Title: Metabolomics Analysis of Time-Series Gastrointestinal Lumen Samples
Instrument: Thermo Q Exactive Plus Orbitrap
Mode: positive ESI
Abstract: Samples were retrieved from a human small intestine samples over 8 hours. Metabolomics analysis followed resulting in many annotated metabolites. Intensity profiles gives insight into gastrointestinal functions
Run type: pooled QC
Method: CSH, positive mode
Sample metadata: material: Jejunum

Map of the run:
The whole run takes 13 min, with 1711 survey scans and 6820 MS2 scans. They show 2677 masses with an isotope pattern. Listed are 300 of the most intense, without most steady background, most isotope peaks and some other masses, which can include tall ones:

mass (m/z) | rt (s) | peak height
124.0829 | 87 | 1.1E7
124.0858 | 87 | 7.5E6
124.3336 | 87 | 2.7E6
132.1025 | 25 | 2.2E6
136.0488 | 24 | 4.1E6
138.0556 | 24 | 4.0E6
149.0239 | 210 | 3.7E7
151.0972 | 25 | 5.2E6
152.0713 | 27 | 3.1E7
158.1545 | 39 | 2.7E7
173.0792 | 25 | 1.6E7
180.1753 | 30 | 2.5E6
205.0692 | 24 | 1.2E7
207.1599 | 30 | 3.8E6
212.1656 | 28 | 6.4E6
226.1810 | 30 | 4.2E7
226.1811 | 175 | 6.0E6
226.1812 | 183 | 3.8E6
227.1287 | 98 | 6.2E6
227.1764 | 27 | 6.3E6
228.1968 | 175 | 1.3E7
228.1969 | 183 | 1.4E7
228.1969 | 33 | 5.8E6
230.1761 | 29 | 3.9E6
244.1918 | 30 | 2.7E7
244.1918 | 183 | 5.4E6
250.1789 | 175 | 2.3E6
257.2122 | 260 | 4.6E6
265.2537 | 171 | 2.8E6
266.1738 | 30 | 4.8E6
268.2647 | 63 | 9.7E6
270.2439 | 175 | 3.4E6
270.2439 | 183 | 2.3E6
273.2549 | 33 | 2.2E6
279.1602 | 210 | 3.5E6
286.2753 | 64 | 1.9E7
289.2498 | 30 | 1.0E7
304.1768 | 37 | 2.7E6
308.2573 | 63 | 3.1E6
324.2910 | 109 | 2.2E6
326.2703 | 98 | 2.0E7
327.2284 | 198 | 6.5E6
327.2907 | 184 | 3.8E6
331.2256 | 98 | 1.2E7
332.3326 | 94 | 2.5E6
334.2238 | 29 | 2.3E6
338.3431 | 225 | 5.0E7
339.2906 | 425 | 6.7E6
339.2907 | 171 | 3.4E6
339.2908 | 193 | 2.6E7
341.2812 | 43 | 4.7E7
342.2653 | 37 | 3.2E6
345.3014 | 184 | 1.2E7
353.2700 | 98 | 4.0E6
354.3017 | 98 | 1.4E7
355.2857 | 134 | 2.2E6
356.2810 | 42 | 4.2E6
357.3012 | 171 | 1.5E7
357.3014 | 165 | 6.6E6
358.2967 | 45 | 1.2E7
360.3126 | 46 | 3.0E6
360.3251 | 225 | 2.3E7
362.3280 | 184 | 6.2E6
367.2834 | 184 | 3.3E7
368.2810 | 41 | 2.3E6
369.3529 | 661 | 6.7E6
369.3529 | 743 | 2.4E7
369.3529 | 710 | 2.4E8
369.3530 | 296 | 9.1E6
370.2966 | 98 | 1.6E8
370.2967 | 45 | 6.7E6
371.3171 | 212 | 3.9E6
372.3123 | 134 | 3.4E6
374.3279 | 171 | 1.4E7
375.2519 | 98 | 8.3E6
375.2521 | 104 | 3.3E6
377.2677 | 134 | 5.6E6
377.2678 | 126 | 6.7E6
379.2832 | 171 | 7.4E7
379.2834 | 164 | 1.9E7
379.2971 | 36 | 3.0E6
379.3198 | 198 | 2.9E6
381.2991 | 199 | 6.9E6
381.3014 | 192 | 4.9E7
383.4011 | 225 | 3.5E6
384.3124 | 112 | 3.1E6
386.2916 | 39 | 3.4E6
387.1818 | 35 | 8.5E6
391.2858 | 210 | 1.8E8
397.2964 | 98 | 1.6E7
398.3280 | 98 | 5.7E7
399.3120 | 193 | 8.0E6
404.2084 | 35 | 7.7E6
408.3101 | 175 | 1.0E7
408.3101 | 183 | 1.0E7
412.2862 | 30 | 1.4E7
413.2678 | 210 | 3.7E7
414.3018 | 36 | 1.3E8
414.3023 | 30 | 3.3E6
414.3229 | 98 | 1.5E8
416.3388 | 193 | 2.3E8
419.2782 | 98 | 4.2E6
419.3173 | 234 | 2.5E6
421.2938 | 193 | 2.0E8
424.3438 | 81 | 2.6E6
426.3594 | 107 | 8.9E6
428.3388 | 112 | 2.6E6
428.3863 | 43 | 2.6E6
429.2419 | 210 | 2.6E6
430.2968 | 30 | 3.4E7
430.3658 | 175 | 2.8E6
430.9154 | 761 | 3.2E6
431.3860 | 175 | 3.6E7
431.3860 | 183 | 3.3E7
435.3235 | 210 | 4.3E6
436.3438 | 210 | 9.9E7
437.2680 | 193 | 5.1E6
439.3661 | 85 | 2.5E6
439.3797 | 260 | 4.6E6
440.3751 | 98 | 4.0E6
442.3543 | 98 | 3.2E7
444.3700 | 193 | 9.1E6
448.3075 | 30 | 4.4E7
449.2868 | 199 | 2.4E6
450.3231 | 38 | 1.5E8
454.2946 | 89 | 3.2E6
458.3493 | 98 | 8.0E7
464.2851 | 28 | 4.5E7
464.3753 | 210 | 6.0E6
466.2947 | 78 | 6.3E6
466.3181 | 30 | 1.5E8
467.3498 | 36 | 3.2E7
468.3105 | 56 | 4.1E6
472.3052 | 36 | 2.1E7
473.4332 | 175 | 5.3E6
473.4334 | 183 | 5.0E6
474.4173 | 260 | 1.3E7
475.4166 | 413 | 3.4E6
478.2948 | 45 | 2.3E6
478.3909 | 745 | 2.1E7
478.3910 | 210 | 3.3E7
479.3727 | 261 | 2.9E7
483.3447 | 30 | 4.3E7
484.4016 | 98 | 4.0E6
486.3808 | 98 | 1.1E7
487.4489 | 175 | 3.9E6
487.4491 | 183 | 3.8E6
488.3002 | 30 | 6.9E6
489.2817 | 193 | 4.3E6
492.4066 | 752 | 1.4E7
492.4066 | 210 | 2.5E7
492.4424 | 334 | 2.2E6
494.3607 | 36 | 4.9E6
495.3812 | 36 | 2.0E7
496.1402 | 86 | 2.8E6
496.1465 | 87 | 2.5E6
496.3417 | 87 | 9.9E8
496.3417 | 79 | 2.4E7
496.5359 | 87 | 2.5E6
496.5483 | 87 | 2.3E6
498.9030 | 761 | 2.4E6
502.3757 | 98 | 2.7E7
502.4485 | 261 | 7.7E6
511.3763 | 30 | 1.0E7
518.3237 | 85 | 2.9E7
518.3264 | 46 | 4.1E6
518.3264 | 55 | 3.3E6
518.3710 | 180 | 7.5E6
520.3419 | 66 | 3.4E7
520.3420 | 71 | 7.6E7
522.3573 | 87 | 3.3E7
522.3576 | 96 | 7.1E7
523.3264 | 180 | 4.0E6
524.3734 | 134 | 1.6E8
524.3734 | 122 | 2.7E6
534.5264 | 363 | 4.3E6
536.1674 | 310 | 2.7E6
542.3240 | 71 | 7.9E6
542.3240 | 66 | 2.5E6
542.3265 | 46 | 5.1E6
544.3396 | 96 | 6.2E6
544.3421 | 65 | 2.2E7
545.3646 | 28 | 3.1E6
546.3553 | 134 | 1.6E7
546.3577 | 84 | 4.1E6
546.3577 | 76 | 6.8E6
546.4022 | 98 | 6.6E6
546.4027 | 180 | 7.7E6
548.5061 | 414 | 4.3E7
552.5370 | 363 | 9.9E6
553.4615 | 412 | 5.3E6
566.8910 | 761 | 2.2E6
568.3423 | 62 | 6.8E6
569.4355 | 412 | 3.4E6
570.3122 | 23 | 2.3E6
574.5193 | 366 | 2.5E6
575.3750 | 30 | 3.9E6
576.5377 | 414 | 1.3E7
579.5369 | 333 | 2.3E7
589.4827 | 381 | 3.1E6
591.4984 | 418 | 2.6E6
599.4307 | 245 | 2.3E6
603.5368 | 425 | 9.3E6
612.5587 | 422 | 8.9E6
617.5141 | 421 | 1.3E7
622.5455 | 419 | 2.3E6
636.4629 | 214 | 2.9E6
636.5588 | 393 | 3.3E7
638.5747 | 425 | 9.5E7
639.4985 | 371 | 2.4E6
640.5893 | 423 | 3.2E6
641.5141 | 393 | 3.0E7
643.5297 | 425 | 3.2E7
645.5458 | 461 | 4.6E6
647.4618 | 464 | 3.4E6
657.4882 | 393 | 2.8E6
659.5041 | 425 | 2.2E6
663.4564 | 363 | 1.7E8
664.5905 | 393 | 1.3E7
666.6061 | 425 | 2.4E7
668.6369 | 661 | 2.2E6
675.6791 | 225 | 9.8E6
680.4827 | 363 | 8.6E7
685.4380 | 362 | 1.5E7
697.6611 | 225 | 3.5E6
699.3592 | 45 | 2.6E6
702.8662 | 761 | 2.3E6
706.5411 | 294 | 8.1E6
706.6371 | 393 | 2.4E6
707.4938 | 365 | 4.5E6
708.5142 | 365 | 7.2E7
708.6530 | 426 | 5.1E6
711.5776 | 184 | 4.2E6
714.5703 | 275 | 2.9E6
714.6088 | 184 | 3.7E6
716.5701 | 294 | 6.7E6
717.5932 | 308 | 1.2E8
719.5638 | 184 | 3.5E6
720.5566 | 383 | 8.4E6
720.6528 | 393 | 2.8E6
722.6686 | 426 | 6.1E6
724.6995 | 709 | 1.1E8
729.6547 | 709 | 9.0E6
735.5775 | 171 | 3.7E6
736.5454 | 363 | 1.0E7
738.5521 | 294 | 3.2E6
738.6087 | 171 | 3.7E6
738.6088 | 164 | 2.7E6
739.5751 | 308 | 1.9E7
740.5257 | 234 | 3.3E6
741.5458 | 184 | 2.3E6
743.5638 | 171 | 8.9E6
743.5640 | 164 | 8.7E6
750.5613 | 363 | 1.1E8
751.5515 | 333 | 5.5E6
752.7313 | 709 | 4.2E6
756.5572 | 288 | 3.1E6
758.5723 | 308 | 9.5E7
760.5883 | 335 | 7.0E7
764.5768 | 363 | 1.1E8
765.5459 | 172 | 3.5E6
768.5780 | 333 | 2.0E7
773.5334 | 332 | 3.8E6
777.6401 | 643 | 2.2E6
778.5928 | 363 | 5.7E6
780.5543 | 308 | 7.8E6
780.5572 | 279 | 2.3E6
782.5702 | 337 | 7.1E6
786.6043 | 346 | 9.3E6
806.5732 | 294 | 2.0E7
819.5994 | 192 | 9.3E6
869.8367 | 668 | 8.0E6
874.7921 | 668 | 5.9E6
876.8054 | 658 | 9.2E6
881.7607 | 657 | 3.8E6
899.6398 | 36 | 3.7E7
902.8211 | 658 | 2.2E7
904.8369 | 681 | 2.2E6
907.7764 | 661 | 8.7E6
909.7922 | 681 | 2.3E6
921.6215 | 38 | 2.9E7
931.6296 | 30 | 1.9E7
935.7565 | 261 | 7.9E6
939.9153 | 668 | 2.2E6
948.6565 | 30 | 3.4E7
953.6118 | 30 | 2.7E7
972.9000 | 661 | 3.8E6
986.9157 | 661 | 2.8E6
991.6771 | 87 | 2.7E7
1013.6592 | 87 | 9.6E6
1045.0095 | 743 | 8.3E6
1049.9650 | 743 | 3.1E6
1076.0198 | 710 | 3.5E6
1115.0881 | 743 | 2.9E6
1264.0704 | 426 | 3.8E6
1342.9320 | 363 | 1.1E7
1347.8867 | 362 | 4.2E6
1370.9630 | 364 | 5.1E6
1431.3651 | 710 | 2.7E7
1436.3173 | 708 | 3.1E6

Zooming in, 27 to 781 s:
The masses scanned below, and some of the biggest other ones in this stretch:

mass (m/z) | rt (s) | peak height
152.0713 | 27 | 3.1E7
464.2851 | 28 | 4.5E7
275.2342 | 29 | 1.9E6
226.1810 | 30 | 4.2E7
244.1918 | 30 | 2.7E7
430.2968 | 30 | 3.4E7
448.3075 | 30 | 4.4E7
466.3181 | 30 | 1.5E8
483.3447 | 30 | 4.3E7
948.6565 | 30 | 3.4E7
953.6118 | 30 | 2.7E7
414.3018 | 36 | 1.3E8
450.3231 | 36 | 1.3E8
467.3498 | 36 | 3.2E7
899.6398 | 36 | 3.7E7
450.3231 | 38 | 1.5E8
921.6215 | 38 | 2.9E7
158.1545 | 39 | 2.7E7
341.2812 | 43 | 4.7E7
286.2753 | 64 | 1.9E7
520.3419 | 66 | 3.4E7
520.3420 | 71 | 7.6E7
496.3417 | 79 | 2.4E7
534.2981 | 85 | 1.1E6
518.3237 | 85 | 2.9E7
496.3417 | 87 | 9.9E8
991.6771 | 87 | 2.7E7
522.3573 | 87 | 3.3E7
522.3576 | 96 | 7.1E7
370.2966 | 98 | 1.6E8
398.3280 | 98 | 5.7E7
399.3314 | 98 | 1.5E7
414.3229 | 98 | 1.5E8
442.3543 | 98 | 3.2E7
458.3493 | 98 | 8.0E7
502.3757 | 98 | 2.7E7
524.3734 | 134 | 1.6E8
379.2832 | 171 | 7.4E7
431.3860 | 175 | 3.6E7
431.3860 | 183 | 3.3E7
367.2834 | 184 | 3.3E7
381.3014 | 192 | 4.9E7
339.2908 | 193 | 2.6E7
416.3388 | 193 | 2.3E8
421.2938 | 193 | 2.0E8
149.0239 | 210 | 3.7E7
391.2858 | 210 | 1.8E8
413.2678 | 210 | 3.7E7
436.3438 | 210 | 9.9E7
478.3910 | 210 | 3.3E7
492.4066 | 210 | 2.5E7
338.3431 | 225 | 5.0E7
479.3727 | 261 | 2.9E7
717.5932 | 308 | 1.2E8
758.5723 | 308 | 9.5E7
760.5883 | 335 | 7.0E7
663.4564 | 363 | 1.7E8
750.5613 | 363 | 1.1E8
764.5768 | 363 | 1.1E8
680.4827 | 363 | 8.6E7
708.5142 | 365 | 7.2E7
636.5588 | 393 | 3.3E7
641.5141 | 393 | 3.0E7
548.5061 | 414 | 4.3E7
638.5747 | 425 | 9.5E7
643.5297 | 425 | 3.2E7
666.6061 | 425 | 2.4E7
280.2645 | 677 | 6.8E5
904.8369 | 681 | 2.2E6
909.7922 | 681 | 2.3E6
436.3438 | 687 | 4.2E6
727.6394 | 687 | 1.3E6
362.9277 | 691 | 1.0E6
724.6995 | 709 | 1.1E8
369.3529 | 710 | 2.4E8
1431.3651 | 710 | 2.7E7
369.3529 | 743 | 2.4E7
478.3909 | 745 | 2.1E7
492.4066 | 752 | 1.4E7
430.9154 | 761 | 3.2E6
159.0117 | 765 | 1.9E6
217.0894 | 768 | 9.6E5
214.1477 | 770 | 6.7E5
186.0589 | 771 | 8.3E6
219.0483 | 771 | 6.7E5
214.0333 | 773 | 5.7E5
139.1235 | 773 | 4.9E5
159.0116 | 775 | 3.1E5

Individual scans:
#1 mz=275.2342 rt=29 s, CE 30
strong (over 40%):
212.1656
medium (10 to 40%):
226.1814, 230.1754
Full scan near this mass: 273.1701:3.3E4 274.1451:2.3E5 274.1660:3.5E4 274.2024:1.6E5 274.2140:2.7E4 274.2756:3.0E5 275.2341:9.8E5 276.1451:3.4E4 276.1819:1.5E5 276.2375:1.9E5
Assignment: Likely formula C14H27NO3 ([M+NH4]+, ion C14H31N2O3+). A better scan would help confirm this.
Peaks: m/z 212.1656 C12H22NO2+; m/z 226.1814 C13H24NO2+; m/z 230.1754 C12H24NO3+ (loss of C2H7N)
Ranked candidates for C14H27NO3 [M+NH4]+: 12-(dimethylamino)-12-oxododecanoic acid, CN(C)C(=O)CCCCCCCCCCC(=O)O, p=0.22; 12-(ethylamino)-12-oxododecanoic acid, CCNC(=O)CCCCCCCCCCC(=O)O, p=0.19; N-Lauroylglycine, CCCCCCCCCCCC(=O)NCC(=O)O, p=0.03; something else, p=0.56

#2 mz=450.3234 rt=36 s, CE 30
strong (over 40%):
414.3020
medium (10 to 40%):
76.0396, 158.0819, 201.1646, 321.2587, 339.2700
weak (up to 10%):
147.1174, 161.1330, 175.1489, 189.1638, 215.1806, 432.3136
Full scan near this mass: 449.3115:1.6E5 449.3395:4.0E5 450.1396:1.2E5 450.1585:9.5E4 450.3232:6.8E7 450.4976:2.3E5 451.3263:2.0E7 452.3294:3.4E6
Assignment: [M+H]+, C26H43NO5, CC(CCC(=O)NCC(=O)O)C1CCC2C3C(O)CC4CC(O)CCC4(C)C3CCC12C, Glycoursodeoxycholic acid [level 2] The isomer glycodeoxycholic acid (CC(CCC(=O)NCC(=O)O)C1CCC2C3CCC4CC(O)CCC4(C)C3CC(O)C12C) fits about as well. (Lipids and lipid-like molecules / Steroids and steroid derivatives).
Peaks: m/z 76.0396 C2H6NO2+; m/z 147.1174 C11H15+; m/z 158.0819 C7H12NO3+; m/z 161.1330 C12H17+; m/z 175.1489 C13H19+; m/z 189.1638 C14H21+; m/z 201.1646 C15H21+; m/z 215.1806 C16H23+; m/z 321.2587 C24H33+; m/z 339.2700 C24H35O+; m/z 414.3020 C26H40NO3+ (loss of 2 H2O); m/z 432.3136 C26H42NO4+ (loss of H2O)

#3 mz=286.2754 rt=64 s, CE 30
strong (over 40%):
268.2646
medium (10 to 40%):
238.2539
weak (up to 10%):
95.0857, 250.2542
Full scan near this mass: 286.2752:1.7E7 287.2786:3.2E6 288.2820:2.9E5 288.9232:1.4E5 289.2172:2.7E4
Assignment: Likely formula C17H35NO2 ([M+H]+, ion C17H36NO2+). Likely class: Organooxygen compounds.
Peaks: m/z 95.0857 C7H11+; m/z 238.2539 C16H32N+ (loss of CH4O2); m/z 250.2542 C17H32N+ (loss of 2 H2O); m/z 268.2646 C17H34NO+ (loss of H2O)

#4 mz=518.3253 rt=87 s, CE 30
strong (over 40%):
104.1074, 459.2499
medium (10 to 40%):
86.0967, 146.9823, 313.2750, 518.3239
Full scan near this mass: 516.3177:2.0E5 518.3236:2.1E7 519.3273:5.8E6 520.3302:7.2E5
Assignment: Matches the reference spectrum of LPC 16:0: C24H50NO7P, ion [M+Na]+. Compound class: lysophosphatidylcholine.
Peaks: m/z 86.0967 C5H12N+; m/z 104.1074 C5H14NO+; m/z 146.9823 C2H5NaO4P+; m/z 313.2750 C19H37O3+; m/z 459.2499 C21H41NaO7P+ (loss of C3H9N); m/z 518.3239 precursor

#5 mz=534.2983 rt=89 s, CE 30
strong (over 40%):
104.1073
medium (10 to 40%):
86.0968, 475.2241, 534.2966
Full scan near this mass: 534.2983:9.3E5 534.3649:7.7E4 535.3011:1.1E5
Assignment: Elutes with scan 4, and together they fit one molecule, C24H50NO7P, as [M+Na]+ there and [M+K]+ here. Likely the lipid LPC 16:0 (C24H50NO7P, [M+K]+).
Peaks: m/z 86.0968 C5H12N+; m/z 104.1073 C5H14NO+; m/z 475.2241 C21H41KO7P+ (loss of C3H9N); m/z 534.2966 precursor

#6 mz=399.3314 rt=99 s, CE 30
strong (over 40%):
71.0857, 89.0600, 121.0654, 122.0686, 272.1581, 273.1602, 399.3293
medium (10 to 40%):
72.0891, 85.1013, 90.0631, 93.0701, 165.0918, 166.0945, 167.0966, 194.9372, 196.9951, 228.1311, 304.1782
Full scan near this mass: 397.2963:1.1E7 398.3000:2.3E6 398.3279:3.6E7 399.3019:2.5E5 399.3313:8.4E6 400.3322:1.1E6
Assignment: Ion formula probably C23H44NO4+. What was isolated is the M+1 isotope of that ion.

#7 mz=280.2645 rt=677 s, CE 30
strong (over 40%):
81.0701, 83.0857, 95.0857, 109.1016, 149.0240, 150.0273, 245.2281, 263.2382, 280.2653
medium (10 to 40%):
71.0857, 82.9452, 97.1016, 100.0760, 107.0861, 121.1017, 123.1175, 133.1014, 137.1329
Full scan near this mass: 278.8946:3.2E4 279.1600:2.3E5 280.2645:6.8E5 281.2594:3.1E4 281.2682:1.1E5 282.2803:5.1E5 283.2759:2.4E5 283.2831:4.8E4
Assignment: Composition C18H34NO+; not identified further. Likely class: Fatty Acyls.
Peaks: m/z 71.0857 C5H11+; m/z 81.0701 C6H9+ (loss of C12H25NO); m/z 83.0857 C6H11+ (loss of C12H23NO); m/z 95.0857 C7H11+ (loss of C11H23NO); m/z 97.1016 C7H13+ (loss of C11H21NO); m/z 100.0760 C5H10NO+ (loss of C13H24); m/z 107.0861 C8H11+ (loss of C10H23NO); m/z 109.1016 C8H13+ (loss of C10H21NO); m/z 121.1017 C9H13+ (loss of C9H21NO); m/z 123.1175 C9H15+ (loss of C9H19NO); m/z 133.1014 C10H13+; m/z 137.1329 C10H17+ (loss of C8H17NO); m/z 245.2281 C18H29+ (loss of H2O + NH3); m/z 263.2382 C18H31O+ (loss of NH3); m/z 280.2653 precursor

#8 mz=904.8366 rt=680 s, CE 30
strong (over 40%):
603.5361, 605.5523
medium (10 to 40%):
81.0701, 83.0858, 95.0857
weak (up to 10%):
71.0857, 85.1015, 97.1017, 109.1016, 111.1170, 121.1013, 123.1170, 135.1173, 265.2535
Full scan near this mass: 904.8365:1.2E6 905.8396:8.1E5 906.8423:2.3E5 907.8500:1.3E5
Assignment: [M+NH4]+ of TG 54:2, C57H106O6 (rule-based lipid annotation).
Peaks: m/z 71.0857 C5H11+; m/z 81.0701 C6H9+; m/z 83.0858 C6H11+; m/z 85.1015 C6H13+; m/z 95.0857 C7H11+; m/z 97.1017 C7H13+; m/z 109.1016 C8H13+; m/z 111.1170 C8H15+; m/z 121.1013 C9H13+; m/z 123.1170 C9H15+; m/z 135.1173 C10H15+; m/z 265.2535 C18H33O+; m/z 603.5361 C39H71O4+; m/z 605.5523 C39H73O4+

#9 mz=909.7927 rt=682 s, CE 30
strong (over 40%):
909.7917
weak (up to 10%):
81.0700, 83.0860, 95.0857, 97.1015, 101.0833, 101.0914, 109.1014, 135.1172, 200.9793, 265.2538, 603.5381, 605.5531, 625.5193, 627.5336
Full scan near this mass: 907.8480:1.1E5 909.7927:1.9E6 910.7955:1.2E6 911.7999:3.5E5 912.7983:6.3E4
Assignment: Elutes with scan 8, and the two masses fit one molecule, C57H106O6, as [M+NH4]+ there and [M+Na]+ here. So this ion is probably C57H106NaO6+.
Peaks: m/z 81.0700 C6H9+; m/z 83.0860 C6H11+; m/z 95.0857 C7H11+; m/z 97.1015 C7H13+; m/z 109.1014 C8H13+; m/z 135.1172 C10H15+; m/z 265.2538 C18H33O+; m/z 603.5381 C39H71O4+; m/z 605.5531 C39H73O4+; m/z 625.5193 C39H70NaO4+; m/z 627.5336 C39H72NaO4+; m/z 909.7917 precursor

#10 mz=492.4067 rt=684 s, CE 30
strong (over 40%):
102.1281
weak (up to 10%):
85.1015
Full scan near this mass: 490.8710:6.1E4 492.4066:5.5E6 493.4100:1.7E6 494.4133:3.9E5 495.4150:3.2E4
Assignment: Tentatively CCCCCCNC(=O)CCC(C)C1CCC2C3C(O)CC4CC(O)CCC4(C)C3CC(O)C12C (C30H53NO4, [M+H]+).
Peaks: m/z 85.1015 C6H13+; m/z 102.1281 C6H16N+
Ranked candidates for C30H53NO4 [M+H]+: CCCCCCNC(=O)CCC(C)C1CCC2C3C(O)CC4CC(O)CCC4(C)C3CC(O)C12C, p=0.51; CCCCCCNC(=O)CCC(C)C1CCC2C3C(O)C(O)C4CC(O)CCC4(C)C3CCC12C (in silico), p=0.04; something else, p=0.45

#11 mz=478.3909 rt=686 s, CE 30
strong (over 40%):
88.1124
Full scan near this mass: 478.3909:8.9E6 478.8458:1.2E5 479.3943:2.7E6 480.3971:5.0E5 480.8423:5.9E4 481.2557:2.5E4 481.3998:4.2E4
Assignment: Composition C29H52NO4+; not identified further. Likely class: Steroids and steroid derivatives.
Peaks: m/z 88.1124 C5H14N+

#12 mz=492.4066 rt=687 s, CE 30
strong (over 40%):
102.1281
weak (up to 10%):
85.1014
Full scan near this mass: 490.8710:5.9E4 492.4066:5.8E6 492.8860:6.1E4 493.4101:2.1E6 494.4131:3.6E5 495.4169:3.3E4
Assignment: Ion formula probably C30H54NO4+.
Peaks: m/z 85.1014 C6H13+

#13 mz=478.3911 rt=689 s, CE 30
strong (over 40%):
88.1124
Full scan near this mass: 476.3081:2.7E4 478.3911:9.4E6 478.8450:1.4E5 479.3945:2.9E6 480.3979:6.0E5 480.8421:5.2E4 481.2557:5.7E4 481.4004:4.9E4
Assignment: Ion formula probably C29H52NO4+.
Peaks: m/z 88.1124 C5H14N+

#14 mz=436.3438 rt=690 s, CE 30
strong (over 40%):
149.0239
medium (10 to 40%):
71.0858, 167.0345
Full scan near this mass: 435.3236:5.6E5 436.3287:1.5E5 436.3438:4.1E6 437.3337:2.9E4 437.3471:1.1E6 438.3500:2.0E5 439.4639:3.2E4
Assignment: Likely formula C26H42O4 ([M+NH4]+, ion C26H46NO4+). Likely class: Benzene and substituted derivatives.
Peaks: m/z 71.0858 C5H11+; m/z 149.0239 C8H5O3+; m/z 167.0345 C8H7O4+
Ranked candidates for C26H42O4 [M+NH4]+: Dinonyl phthalate, CCCCCCCCCOC(=O)c1ccccc1C(=O)OCCCCCCCCC, p=0.11; Octyl decyl phthalate, CCCCCCCCCCOC(=O)c1ccccc1C(=O)OCCCCCCCC, p=0.05; 1-O-heptyl 2-O-undecyl benzene-1,2-dicarboxylate, CCCCCCCCCCCOC(=O)c1ccccc1C(=O)OCCCCCCC, p=0.04; bis(2-ethylheptyl) benzene-1,2-dicarboxylate, CCCCCC(CC)COC(=O)c1ccccc1C(=O)OCC(CC)CCCCC, p=0.03; something else, p=0.77

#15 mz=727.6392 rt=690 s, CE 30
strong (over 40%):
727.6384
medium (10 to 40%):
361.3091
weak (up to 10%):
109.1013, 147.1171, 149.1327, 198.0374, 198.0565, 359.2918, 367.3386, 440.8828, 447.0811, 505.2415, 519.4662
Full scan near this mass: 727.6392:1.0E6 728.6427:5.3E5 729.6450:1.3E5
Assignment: [M+Na]+ of C49H84O2; a weak lead is SE 27:2/22:1, CCCCCCCCC=CCCCCCCCCCCCC(=O)OC1CCC2(C)C(=CCC3C2CCC2(C)C(C(C)CCC=C(C)C)CCC32)C1 or something close to it. A better scan would help confirm this.
Peaks: m/z 109.1013 C8H13+; m/z 147.1171 C11H15+; m/z 149.1327 C11H17+; m/z 361.3091 C22H42NaO2+; m/z 727.6384 precursor

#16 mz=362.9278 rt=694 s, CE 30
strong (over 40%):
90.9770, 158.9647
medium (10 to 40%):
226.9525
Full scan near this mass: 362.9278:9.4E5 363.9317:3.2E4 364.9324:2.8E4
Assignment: Reads as salt cluster ion.

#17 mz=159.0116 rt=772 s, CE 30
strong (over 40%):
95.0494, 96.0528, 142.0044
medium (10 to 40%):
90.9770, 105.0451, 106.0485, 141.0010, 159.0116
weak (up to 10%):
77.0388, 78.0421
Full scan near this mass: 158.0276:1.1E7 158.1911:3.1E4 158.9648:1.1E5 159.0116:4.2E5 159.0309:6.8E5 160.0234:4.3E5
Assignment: Composition C6H7O3S+; not identified further. Much of the strong signal is not assigned to this ion. The spectrum may be mixed.

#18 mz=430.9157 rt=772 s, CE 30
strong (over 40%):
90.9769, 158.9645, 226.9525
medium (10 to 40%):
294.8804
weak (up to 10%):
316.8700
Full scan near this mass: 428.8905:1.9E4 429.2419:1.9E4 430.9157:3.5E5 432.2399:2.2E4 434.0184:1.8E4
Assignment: Reads as salt cluster ion.

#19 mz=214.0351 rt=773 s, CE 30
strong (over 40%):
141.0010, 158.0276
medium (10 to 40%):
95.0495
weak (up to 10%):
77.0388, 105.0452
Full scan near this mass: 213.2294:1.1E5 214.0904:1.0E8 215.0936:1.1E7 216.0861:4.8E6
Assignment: Not annotated. The spectrum may be mixed.

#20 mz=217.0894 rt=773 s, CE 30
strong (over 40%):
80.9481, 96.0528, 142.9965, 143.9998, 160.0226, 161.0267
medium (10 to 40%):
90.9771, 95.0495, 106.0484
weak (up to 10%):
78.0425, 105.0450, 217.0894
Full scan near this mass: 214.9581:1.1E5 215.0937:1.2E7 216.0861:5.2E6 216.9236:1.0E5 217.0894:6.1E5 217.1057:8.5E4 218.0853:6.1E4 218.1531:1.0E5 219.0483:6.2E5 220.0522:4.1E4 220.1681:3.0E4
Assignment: Mass differences fit C4H8 to 161.0267. By mass alone: 95.0495 C6H7O+.

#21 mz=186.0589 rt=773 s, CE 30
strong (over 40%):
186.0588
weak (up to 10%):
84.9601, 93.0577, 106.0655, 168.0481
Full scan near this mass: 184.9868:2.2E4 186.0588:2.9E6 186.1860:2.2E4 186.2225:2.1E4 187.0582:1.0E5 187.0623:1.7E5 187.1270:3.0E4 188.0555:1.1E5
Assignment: Ion formula probably C8H12NO2S+.
Peaks: m/z 93.0577 C6H7N+•; m/z 106.0655 C7H8N+ (loss of CH4O2S); m/z 168.0481 C8H10NOS+ (loss of H2O); m/z 186.0588 precursor

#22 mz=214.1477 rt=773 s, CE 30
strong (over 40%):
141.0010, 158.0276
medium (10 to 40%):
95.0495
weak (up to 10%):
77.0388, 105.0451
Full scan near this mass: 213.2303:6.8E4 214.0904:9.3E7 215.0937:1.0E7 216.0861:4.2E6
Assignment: Unknown. The spectrum may be mixed.

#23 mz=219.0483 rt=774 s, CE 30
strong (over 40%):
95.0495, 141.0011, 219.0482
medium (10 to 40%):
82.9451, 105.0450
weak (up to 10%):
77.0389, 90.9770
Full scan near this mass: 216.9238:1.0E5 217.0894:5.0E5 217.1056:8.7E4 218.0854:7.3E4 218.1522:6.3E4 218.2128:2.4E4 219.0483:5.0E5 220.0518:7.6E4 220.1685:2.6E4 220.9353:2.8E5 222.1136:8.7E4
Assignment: [M+H]+ of C12H10O2S, probably Diphenylsulfone, O=S(=O)(c1ccccc1)c1ccccc1. Likely class: Benzene and substituted derivatives.
Peaks: m/z 77.0389 C6H5+ phenyl; m/z 95.0495 C6H7O+ (loss of C6H4OS); m/z 141.0011 C6H5O2S+ (piece *S(=O)(=O)c1ccccc1); m/z 219.0482 precursor
Ranked candidates for C12H10O2S [M+H]+: Diphenylsulfone, O=S(=O)(c1ccccc1)c1ccccc1, p=0.89; something else, p=0.11

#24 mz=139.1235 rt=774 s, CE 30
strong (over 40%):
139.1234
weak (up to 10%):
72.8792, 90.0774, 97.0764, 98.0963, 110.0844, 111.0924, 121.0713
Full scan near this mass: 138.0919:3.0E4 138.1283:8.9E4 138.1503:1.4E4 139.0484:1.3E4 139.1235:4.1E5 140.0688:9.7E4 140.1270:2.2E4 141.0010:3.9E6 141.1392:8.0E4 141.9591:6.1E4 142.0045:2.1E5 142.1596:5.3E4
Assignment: Likely formula C8H14N2 ([M+H]+, ion C8H15N2+).
Peaks: m/z 97.0764 C5H9N2+ (loss of C3H6); m/z 98.0963 C6H12N+ (loss of C2H3N); m/z 111.0924 C6H11N2+ (loss of C2H4); m/z 139.1234 precursor
Ranked candidates for C8H14N2 [M+H]+: 2,5-dimethyl-4-propyl-1H-imidazole, CCCc1nc(C)[nH]c1C, p=0.06; 5-methyl-6-propyl-2,3-dihydropyrazine, CCCC1=NCCN=C1C, p=0.04; something else, p=0.90

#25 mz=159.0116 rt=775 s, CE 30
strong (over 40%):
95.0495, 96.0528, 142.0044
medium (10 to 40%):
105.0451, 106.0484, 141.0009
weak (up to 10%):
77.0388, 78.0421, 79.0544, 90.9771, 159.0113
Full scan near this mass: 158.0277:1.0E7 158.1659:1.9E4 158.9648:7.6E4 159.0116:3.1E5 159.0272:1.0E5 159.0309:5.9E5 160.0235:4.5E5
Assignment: Composition C6H7O3S+; not identified further. Much of the strong signal is not assigned to this ion. The spectrum may be mixed.

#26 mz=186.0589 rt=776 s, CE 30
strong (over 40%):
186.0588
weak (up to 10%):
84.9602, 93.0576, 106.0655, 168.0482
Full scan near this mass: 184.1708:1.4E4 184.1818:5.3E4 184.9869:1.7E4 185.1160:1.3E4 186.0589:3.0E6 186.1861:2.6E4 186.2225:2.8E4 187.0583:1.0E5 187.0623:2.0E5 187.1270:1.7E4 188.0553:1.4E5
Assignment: Ion formula probably C8H12NO2S+.
Peaks: m/z 93.0576 C6H7N+•; m/z 106.0655 C7H8N+ (loss of CH4O2S); m/z 168.0482 C8H10NOS+ (loss of H2O); m/z 186.0588 precursor

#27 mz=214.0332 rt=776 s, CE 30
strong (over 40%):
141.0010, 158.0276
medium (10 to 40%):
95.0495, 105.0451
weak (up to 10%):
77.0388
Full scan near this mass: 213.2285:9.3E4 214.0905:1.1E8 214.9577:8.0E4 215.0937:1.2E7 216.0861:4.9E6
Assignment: Unassigned. The spectrum may be mixed.

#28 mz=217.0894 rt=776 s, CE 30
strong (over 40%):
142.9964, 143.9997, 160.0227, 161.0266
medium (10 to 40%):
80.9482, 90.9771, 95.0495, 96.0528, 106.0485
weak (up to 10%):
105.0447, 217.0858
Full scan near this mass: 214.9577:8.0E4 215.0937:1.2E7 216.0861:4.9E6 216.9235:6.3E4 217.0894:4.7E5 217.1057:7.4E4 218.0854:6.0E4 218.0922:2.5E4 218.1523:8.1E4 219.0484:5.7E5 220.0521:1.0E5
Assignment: Mass differences fit C4H8 to 161.0266. By mass alone: 95.0495 C6H7O+.

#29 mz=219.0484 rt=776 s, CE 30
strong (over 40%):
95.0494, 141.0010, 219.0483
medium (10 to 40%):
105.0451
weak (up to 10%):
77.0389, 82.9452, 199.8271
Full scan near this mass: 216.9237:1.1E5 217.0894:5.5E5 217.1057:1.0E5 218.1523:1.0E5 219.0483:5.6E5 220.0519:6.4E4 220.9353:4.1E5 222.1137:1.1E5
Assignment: [M+H]+ of C12H10O2S, probably Diphenylsulfone, O=S(=O)(c1ccccc1)c1ccccc1. Likely class: Benzene and substituted derivatives.
Peaks: m/z 77.0389 C6H5+ phenyl; m/z 95.0494 C6H7O+ (loss of C6H4OS); m/z 141.0010 C6H5O2S+ (piece *S(=O)(=O)c1ccccc1); m/z 219.0483 precursor
Ranked candidates for C12H10O2S [M+H]+: Diphenylsulfone, O=S(=O)(c1ccccc1)c1ccccc1, p=0.89; something else, p=0.11

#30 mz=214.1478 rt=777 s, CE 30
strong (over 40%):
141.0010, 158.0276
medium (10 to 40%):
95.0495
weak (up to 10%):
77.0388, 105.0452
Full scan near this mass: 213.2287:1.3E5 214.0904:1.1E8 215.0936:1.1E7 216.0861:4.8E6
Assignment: Unassigned. The spectrum may be mixed.

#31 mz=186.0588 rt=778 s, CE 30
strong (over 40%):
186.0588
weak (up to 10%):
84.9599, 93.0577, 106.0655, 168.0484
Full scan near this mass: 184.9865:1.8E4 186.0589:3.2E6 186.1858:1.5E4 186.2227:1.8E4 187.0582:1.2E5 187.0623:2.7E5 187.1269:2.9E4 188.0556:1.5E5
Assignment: Ion formula probably C8H12NO2S+.
Peaks: m/z 93.0577 C6H7N+•; m/z 106.0655 C7H8N+ (loss of CH4O2S); m/z 168.0484 C8H10NOS+ (loss of H2O); m/z 186.0588 precursor

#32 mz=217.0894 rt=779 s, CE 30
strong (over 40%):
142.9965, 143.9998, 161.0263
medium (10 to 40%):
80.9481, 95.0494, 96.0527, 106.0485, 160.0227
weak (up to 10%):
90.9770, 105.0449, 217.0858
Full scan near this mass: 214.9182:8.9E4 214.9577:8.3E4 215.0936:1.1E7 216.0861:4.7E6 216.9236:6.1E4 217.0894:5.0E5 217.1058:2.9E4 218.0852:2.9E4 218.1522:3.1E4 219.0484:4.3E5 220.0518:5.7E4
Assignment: Mass differences fit C4H8 to 161.0263. By mass alone: 95.0494 C6H7O+.

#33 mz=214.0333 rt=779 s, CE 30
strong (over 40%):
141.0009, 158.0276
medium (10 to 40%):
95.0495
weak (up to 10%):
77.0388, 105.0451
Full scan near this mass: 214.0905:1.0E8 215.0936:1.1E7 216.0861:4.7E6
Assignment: Unknown. The spectrum may be mixed.

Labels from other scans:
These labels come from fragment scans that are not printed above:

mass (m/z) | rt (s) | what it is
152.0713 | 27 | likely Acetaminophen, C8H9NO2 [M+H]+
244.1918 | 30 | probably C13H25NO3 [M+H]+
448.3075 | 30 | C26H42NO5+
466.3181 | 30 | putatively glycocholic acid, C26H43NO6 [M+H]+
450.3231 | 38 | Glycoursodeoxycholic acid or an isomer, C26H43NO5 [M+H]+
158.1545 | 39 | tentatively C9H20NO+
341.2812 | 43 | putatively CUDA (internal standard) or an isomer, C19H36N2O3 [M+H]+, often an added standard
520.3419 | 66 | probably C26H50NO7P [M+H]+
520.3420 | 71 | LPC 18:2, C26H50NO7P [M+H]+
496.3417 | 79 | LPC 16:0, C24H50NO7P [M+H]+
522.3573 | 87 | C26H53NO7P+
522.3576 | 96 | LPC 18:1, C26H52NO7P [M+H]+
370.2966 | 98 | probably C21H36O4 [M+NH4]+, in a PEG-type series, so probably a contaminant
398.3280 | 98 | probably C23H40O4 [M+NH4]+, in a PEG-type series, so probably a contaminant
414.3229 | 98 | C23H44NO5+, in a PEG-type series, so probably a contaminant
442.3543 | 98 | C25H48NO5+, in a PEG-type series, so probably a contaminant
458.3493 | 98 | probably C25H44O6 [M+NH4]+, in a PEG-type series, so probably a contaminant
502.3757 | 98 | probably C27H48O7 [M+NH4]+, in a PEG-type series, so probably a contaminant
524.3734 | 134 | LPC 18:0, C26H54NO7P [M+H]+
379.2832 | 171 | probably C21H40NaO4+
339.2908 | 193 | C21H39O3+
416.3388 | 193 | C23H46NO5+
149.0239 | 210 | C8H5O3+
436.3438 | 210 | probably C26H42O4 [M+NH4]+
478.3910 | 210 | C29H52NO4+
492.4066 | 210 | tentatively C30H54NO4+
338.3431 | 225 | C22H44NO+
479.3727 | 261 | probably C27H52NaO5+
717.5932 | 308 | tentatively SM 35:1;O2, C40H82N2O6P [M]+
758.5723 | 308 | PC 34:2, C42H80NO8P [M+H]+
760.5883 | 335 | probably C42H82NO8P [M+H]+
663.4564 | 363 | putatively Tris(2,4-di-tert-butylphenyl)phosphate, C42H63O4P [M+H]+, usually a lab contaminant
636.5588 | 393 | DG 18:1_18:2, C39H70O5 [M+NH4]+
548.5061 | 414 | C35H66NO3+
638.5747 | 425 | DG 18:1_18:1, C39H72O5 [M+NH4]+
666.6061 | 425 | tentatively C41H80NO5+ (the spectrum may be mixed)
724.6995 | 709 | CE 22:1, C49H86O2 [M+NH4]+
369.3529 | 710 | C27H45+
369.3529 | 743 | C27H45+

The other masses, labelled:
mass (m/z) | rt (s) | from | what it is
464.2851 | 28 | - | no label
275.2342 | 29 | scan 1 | probably C14H27NO3 [M+NH4]+
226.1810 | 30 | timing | probably [M+H-H2O]+ of the molecule that gives 244.1918 (C13H25NO3)
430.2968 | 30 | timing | probably [M+H-2H2O]+ of the molecule that gives 466.3181 (putatively glycocholic acid)
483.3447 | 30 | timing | probably [M+NH4]+ of the molecule that gives 466.3181 (putatively glycocholic acid)
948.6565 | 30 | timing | probably [2M+NH4]+ of the molecule that gives 466.3181 (putatively glycocholic acid)
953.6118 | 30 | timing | probably [2M+Na]+ of the molecule that gives 466.3181 (putatively glycocholic acid)
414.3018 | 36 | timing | probably [M+H-2H2O]+ of the molecule that gives 450.3231 (putatively Glycoursodeoxycholic acid or an isomer)
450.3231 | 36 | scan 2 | putatively Glycoursodeoxycholic acid or an isomer, C26H43NO5 [M+H]+
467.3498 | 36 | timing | probably [M+NH4]+ of the molecule that gives 450.3231 (putatively Glycoursodeoxycholic acid or an isomer)
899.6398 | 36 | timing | probably [2M+H]+ of the molecule that gives 450.3231 (putatively Glycoursodeoxycholic acid or an isomer)
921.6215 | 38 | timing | probably [2M+Na]+ of the molecule that gives 450.3231 (Glycoursodeoxycholic acid or an isomer)
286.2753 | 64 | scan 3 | probably C17H35NO2 [M+H]+
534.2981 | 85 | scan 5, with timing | probably [M+K]+ of the molecule that gives 518.3237 (putatively LPC 16:0)
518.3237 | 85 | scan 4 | putatively LPC 16:0, C24H50NO7P [M+Na]+
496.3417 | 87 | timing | probably [M+H]+ of the molecule that gives 518.3237 (putatively LPC 16:0)
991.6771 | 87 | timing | probably [2M+H]+ of the molecule that gives 518.3237 (putatively LPC 16:0)
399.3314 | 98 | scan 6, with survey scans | probably an isotope peak of 398.3280
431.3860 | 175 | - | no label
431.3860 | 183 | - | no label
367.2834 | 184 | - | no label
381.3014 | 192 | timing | probably [M+H-H2O]+ of the molecule that gives 416.3388 (C23H42O5)
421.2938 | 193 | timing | probably [M+Na]+ of the molecule that gives 416.3388 (C23H42O5)
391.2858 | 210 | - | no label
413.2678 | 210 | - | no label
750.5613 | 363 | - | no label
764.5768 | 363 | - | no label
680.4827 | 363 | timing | probably [M+NH4]+ of the molecule that gives 663.4564 (putatively Tris(2,4-di-tert-butylphenyl)phosphate), usually a lab contaminant
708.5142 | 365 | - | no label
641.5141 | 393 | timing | probably [M+Na]+ of the molecule that gives 636.5588 (DG 18:1_18:2)
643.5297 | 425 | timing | probably [M+Na]+ of the molecule that gives 638.5747 (DG 18:1_18:1)
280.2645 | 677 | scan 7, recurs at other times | C18H34NO+ (perhaps background, or a peak's tail)
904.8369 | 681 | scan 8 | TG 54:2, C57H106O6 [M+NH4]+
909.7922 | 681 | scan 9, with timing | probably [M+Na]+ of the molecule that gives 904.8369 (TG 54:2)
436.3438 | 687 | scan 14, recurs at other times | probably C26H42O4 [M+NH4]+ (perhaps background, or a peak's tail)
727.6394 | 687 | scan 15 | tentatively SE 27:2/22:1 or an isomer, C49H84O2 [M+Na]+
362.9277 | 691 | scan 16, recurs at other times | probably a salt cluster ion (perhaps background, or a peak's tail)
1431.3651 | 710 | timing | probably [2M+NH4]+ of the molecule that gives 724.6995 (CE 22:1)
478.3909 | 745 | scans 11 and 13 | C29H52NO4+
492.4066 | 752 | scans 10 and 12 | tentatively CCCCCCNC(=O)CCC(C)C1CCC2C3C(O)CC4CC(O)CCC4(C)C3CC(O)C12C, C30H53NO4 [M+H]+
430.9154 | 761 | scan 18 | probably a salt cluster ion
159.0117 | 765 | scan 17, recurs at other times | probably C6H7O3S+ (the spectrum may be mixed) (perhaps background, or a peak's tail)
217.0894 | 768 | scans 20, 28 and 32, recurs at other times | no label (perhaps background, or a peak's tail)
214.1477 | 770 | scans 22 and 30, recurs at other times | no label (perhaps background, or a peak's tail)
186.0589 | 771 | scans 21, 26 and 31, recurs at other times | tentatively C8H12NO2S+ (perhaps background, or a peak's tail)
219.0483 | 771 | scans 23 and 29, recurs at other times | likely Diphenylsulfone, C12H10O2S [M+H]+, usually a lab contaminant (perhaps background, or a peak's tail)
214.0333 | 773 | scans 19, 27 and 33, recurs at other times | no label (perhaps background, or a peak's tail)
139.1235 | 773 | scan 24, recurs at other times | probably C8H14N2 [M+H]+ (perhaps background, or a peak's tail)
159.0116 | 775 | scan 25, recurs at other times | probably C6H7O3S+ (the spectrum may be mixed) (perhaps background, or a peak's tail)

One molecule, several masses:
- At 30 s, 2 masses probably come from one molecule, C13H25NO3: 244.1918 [M+H]+ and 226.1810 [M+H-H2O]+.
- At 30 s, 5 masses probably come from one molecule, putatively glycocholic acid (C26H43NO6): 466.3181 [M+H]+, 483.3447 [M+NH4]+, 430.2968 [M+H-2H2O]+, 953.6118 [2M+Na]+ and 948.6565 [2M+NH4]+.
- At 36 s, 4 masses probably come from one molecule, putatively Glycoursodeoxycholic acid or an isomer (C26H43NO5): 450.3231 [M+H]+, 467.3498 [M+NH4]+, 414.3018 [M+H-2H2O]+ and 899.6398 [2M+H]+.
- At 38 s, 2 masses probably come from one molecule, Glycoursodeoxycholic acid or an isomer (C26H43NO5): 450.3231 [M+H]+ and 921.6215 [2M+Na]+.
- At 85 s, 4 masses probably come from one molecule, putatively LPC 16:0 (C24H50NO7P): 518.3237 [M+Na]+, 496.3417 [M+H]+, 534.2981 [M+K]+ and 991.6771 [2M+H]+.
- At 193 s, 3 masses probably come from one molecule, C23H42O5: 416.3388 [M+NH4]+, 421.2938 [M+Na]+ and 381.3014 [M+H-H2O]+.
- At 363 s, 2 masses probably come from one molecule, putatively Tris(2,4-di-tert-butylphenyl)phosphate (C42H63O4P), usually a lab contaminant: 663.4564 [M+H]+ and 680.4827 [M+NH4]+.
- At 393 s, 2 masses probably come from one molecule, DG 18:1_18:2 (C39H70O5): 636.5588 [M+NH4]+ and 641.5141 [M+Na]+.
- At 425 s, 2 masses probably come from one molecule, DG 18:1_18:1 (C39H72O5): 638.5747 [M+NH4]+ and 643.5297 [M+Na]+.
- At 681 s, 2 masses probably come from one molecule, TG 54:2 (C57H106O6): 904.8369 [M+NH4]+ and 909.7922 [M+Na]+.
- At 709 s, 2 masses probably come from one molecule, CE 22:1 (C49H86O2): 724.6995 [M+NH4]+ and 1431.3651 [2M+NH4]+.